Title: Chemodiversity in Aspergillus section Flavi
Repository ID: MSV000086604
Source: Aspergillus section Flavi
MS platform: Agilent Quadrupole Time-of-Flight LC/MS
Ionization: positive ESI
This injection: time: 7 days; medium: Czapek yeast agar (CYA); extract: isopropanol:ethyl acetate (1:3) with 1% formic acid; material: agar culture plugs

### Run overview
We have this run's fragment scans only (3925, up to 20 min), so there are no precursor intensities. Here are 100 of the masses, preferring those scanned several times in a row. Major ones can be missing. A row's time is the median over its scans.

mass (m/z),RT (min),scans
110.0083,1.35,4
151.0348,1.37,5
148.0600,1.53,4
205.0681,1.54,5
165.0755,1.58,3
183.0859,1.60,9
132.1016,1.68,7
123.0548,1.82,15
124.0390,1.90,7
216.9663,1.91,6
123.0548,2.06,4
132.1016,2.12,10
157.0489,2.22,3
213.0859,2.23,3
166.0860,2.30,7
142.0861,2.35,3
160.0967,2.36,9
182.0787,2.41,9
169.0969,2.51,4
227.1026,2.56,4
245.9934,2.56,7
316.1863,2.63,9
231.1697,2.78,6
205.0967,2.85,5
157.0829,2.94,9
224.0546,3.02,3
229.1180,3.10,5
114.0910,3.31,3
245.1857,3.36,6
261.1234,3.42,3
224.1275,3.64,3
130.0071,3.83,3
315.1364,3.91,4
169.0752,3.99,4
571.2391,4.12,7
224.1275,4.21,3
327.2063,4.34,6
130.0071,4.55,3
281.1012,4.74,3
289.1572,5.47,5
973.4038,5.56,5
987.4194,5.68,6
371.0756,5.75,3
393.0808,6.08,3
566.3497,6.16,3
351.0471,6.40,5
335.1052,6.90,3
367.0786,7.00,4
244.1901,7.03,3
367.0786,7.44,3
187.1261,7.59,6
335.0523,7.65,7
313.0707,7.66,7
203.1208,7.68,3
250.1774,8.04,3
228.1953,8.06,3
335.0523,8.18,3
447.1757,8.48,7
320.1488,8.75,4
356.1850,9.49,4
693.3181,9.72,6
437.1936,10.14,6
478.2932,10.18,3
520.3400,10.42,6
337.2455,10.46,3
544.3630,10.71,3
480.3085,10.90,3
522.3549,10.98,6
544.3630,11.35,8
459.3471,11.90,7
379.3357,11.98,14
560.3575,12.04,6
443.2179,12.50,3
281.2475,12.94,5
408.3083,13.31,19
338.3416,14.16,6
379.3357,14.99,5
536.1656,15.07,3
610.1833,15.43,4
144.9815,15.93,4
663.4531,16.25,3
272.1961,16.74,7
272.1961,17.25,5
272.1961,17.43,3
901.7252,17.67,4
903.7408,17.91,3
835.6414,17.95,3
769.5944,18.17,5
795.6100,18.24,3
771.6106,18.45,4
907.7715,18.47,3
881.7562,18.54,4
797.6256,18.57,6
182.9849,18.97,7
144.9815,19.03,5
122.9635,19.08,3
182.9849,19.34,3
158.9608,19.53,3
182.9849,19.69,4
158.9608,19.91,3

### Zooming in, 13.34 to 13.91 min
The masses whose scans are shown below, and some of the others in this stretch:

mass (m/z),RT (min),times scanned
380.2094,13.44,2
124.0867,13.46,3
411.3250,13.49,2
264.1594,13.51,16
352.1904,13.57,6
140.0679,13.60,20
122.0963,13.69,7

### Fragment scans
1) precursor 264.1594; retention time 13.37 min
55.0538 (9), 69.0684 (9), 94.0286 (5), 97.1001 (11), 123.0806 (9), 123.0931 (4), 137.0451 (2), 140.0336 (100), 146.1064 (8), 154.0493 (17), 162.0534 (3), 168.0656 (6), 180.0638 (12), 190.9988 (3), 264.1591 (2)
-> Likely formula C15H21NO3 ([M+H]+, ion C15H22NO3+).
Structure candidates for C15H21NO3 [M+H]+, most likely first:
- Pyridoxatin, C=CC1CC(C)CC(C)C1c1c(O)ccn(O)c1=O (0.38)
- CC1CCC2C(C1)c1c(ccn(O)c1=O)OC2(C)C (0.11)
- C=C(C)C1CCC(C)CC1c1c(O)ccn(O)c1=O (0.07)
- CC1CC(C)C2c3c(ccn(O)c3=O)OC(C)C2C1 (in silico) (0.05)
- something else (0.39)

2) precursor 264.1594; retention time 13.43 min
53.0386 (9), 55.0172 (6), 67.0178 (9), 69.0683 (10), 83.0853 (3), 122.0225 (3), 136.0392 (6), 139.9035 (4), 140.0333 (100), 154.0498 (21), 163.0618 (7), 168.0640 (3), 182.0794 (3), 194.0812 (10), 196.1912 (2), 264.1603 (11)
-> Likely formula C15H21NO3 ([M+H]+, ion C15H22NO3+).
Structure candidates for C15H21NO3 [M+H]+, most likely first:
- Pyridoxatin, C=CC1CC(C)CC(C)C1c1c(O)ccn(O)c1=O (0.38)
- CC1CCC2C(C1)c1c(ccn(O)c1=O)OC2(C)C (0.11)
- C=C(C)C1CCC(C)CC1c1c(O)ccn(O)c1=O (0.07)
- CC1CC(C)C2c3c(ccn(O)c3=O)OC(C)C2C1 (in silico) (0.05)
- something else (0.39)

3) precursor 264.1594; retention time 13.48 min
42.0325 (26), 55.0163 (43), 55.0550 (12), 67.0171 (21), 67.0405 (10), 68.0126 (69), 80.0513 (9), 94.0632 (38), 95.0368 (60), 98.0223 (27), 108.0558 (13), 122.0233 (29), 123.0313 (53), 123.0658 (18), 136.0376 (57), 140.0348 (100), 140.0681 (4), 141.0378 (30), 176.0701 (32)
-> Likely formula C15H21NO3 ([M+H]+, ion C15H22NO3+). A better scan would help confirm this.
Structure candidates for C15H21NO3 [M+H]+, most likely first:
- Pyridoxatin, C=CC1CC(C)CC(C)C1c1c(O)ccn(O)c1=O (0.35)
- CC1CCC2C(C1)c1c(ccn(O)c1=O)OC2(C)C (0.10)
- C=C(C)C1CCC(C)CC1c1c(O)ccn(O)c1=O (0.07)
- CC1CC(C)C2c3c(ccn(O)c3=O)OC(C)C2C1 (in silico) (0.04)
- something else (0.44)

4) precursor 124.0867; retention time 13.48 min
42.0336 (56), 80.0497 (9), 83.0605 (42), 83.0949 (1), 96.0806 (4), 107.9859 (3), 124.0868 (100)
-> Composition C6H10N3+; not identified further.

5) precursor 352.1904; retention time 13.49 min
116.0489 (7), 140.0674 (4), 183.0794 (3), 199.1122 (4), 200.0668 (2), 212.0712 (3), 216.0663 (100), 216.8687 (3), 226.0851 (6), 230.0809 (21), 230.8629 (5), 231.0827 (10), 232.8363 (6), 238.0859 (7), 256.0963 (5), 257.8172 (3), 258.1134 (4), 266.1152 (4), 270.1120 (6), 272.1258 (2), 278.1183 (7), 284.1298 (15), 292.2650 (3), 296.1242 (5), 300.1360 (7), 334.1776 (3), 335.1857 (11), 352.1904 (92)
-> Composition C22H26NO3+; not identified further. A better scan would help confirm this.

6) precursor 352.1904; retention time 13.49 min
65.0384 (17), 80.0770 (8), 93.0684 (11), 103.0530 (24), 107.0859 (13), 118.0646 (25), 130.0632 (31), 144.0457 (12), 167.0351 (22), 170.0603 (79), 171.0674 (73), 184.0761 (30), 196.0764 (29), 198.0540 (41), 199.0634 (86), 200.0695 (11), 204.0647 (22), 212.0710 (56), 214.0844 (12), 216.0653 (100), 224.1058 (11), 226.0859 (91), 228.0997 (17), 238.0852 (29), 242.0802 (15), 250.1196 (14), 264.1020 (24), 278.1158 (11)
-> By mass alone: 118.0646 C8H8N+, 65.0384 C5H5+. Formula: undetermined. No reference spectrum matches.

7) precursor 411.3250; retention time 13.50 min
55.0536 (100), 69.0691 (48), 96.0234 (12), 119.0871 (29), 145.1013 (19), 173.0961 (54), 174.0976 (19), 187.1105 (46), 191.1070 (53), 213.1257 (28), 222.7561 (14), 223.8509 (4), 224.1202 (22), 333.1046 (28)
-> Ion formula probably C28H43O2+.
Structure candidates for C28H42O2 [M+H]+, most likely first:
- CC(C)=C(C)CCC(C)C1CCC2C3=CC(O)C4=CC(=O)CCC4(C)C3CCC21C (0.11)
- (6alpha,22E)-6-Hydroxy-4,7,22-ergostatrien-3-one, CC(C)C(C)C=CC(C)C1CCC2C3=CC(O)C4=CC(=O)CCC4(C)C3CCC21C (0.08)
- 2,4,6-tris(4-methylcyclohexyl)benzoic acid, CC1CCC(c2cc(C3CCC(C)CC3)c(C(=O)O)c(C3CCC(C)CC3)c2)CC1 (0.05)
- something else (0.76)

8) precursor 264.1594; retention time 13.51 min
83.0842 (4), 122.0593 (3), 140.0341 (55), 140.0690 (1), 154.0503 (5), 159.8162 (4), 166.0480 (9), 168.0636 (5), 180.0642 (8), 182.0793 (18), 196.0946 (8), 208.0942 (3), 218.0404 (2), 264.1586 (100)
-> Ion formula probably C15H22NO3+. A better scan would help confirm this.
Structure candidates for C15H21NO3 [M+H]+, most likely first:
- Pyridoxatin, C=CC1CC(C)CC(C)C1c1c(O)ccn(O)c1=O (0.11)
- something else (0.89)

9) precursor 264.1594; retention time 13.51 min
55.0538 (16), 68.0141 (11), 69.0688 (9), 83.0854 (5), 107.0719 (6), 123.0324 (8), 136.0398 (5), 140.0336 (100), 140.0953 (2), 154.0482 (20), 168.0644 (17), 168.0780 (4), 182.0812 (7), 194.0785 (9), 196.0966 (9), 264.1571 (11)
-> Likely formula C15H21NO3 ([M+H]+, ion C15H22NO3+).
Structure candidates for C15H21NO3 [M+H]+, most likely first:
- Pyridoxatin, C=CC1CC(C)CC(C)C1c1c(O)ccn(O)c1=O (0.38)
- CC1CCC2C(C1)c1c(ccn(O)c1=O)OC2(C)C (0.11)
- C=C(C)C1CCC(C)CC1c1c(O)ccn(O)c1=O (0.07)
- CC1CC(C)C2c3c(ccn(O)c3=O)OC(C)C2C1 (in silico) (0.05)
- something else (0.39)

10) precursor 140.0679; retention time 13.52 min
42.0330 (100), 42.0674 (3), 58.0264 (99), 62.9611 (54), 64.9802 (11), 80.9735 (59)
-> Ion formula probably C5H11NNaO2+. A better scan would help confirm this.

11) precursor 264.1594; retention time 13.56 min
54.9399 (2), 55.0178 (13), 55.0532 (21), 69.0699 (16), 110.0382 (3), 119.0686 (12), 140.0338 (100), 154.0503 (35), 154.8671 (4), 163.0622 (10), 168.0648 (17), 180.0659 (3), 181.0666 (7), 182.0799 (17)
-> Likely formula C15H21NO3 ([M+H]+, ion C15H22NO3+).
Structure candidates for C15H21NO3 [M+H]+, most likely first:
- Pyridoxatin, C=CC1CC(C)CC(C)C1c1c(O)ccn(O)c1=O (0.38)
- CC1CCC2C(C1)c1c(ccn(O)c1=O)OC2(C)C (0.11)
- C=C(C)C1CCC(C)CC1c1c(O)ccn(O)c1=O (0.07)
- CC1CC(C)C2c3c(ccn(O)c3=O)OC(C)C2C1 (in silico) (0.05)
- something else (0.39)

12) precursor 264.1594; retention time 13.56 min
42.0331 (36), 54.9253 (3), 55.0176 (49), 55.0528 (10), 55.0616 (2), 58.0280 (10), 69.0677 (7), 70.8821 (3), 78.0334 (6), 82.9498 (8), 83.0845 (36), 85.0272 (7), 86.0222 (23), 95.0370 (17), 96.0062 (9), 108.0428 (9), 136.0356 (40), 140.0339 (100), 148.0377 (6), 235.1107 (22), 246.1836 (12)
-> Ion formula probably C15H22NO3+.
Structure candidates for C15H21NO3 [M+H]+, most likely first:
- Pyridoxatin, C=CC1CC(C)CC(C)C1c1c(O)ccn(O)c1=O (0.34)
- something else (0.66)

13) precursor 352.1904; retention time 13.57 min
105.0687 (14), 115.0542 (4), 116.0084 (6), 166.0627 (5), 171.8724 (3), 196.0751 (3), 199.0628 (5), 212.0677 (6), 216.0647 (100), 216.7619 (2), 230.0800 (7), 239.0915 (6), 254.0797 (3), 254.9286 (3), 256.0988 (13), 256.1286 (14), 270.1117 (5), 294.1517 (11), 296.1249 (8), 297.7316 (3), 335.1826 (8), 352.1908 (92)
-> Composition C22H26NO3+; not identified further.

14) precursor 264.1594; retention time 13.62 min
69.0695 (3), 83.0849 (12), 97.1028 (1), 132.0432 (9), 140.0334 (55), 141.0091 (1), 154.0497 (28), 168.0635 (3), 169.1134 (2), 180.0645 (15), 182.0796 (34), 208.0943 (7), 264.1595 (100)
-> Likely formula C15H21NO3 ([M+H]+, ion C15H22NO3+).
Structure candidates for C15H21NO3 [M+H]+, most likely first:
- Pyridoxatin, C=CC1CC(C)CC(C)C1c1c(O)ccn(O)c1=O (0.38)
- CC1CCC2C(C1)c1c(ccn(O)c1=O)OC2(C)C (0.11)
- C=C(C)C1CCC(C)CC1c1c(O)ccn(O)c1=O (0.07)
- CC1CC(C)C2c3c(ccn(O)c3=O)OC(C)C2C1 (in silico) (0.05)
- something else (0.39)

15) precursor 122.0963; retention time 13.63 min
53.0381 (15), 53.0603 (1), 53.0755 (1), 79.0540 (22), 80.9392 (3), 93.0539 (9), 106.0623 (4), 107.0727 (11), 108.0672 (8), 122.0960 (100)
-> Composition C8H12N+; not identified further.

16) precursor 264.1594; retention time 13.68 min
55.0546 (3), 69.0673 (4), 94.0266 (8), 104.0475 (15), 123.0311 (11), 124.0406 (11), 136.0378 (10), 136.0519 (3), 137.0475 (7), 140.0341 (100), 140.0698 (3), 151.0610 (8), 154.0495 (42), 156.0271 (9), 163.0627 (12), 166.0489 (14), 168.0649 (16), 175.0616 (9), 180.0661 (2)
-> Likely formula C15H21NO3 ([M+H]+, ion C15H22NO3+).
Structure candidates for C15H21NO3 [M+H]+, most likely first:
- Pyridoxatin, C=CC1CC(C)CC(C)C1c1c(O)ccn(O)c1=O (0.27)
- CC1CCC2C(C1)c1c(ccn(O)c1=O)OC2(C)C (0.09)
- C=C(C)C1CCC(C)CC1c1c(O)ccn(O)c1=O (0.05)
- something else (0.59)

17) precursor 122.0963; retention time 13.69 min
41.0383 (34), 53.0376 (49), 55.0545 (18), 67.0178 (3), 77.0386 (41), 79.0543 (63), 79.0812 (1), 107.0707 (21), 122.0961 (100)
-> Composition C8H12N+; not identified further. Likely class: Pyridines and derivatives.

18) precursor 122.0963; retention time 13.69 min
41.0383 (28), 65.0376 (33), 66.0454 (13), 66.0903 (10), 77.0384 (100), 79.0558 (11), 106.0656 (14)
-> Likely formula C8H11N ([M+H]+, ion C8H12N+).
Structure candidates for C8H11N [M+H]+, most likely first:
- 2,4,6-Trimethylpyridine, Cc1cc(C)nc(C)c1 (0.18)
- 2,3,6-trimethylpyridine, Cc1ccc(C)c(C)n1 (0.06)
- something else (0.76)

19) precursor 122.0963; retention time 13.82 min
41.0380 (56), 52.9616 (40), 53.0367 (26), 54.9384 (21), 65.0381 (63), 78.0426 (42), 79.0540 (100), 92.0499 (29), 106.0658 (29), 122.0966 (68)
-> Likely formula C8H11N ([M+H]+, ion C8H12N+).
Structure candidates for C8H11N [M+H]+, most likely first:
- 2,4,6-Trimethylpyridine, Cc1cc(C)nc(C)c1 (0.44)
- 5-Ethyl-2-methylpyridine, CCc1ccc(C)nc1 (0.14)
- N,N-Dimethylaniline, CN(C)c1ccccc1 (0.09)
- something else (0.33)

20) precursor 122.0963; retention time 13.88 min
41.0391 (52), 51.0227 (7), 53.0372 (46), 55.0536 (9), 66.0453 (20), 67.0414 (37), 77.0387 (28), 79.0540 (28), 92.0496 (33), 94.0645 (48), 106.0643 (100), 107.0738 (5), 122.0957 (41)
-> Composition C8H12N+; not identified further.

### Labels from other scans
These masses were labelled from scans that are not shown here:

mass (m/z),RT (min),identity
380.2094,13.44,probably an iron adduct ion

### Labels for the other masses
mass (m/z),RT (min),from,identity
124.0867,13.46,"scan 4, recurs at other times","C6H10N3+ (perhaps background, or a peak's tail)"
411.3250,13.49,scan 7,tentatively C28H43O2+
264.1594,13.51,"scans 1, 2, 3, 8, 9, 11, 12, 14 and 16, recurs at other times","probably C15H21NO3 [M+H]+ (perhaps background, or a peak's tail)"
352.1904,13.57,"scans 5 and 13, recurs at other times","probably C22H26NO3+ (perhaps background, or a peak's tail)"
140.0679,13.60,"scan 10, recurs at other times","tentatively C5H11NNaO2+ (perhaps background, or a peak's tail)"
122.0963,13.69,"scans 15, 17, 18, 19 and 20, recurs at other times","probably C8H11N [M+H]+ (perhaps background, or a peak's tail)"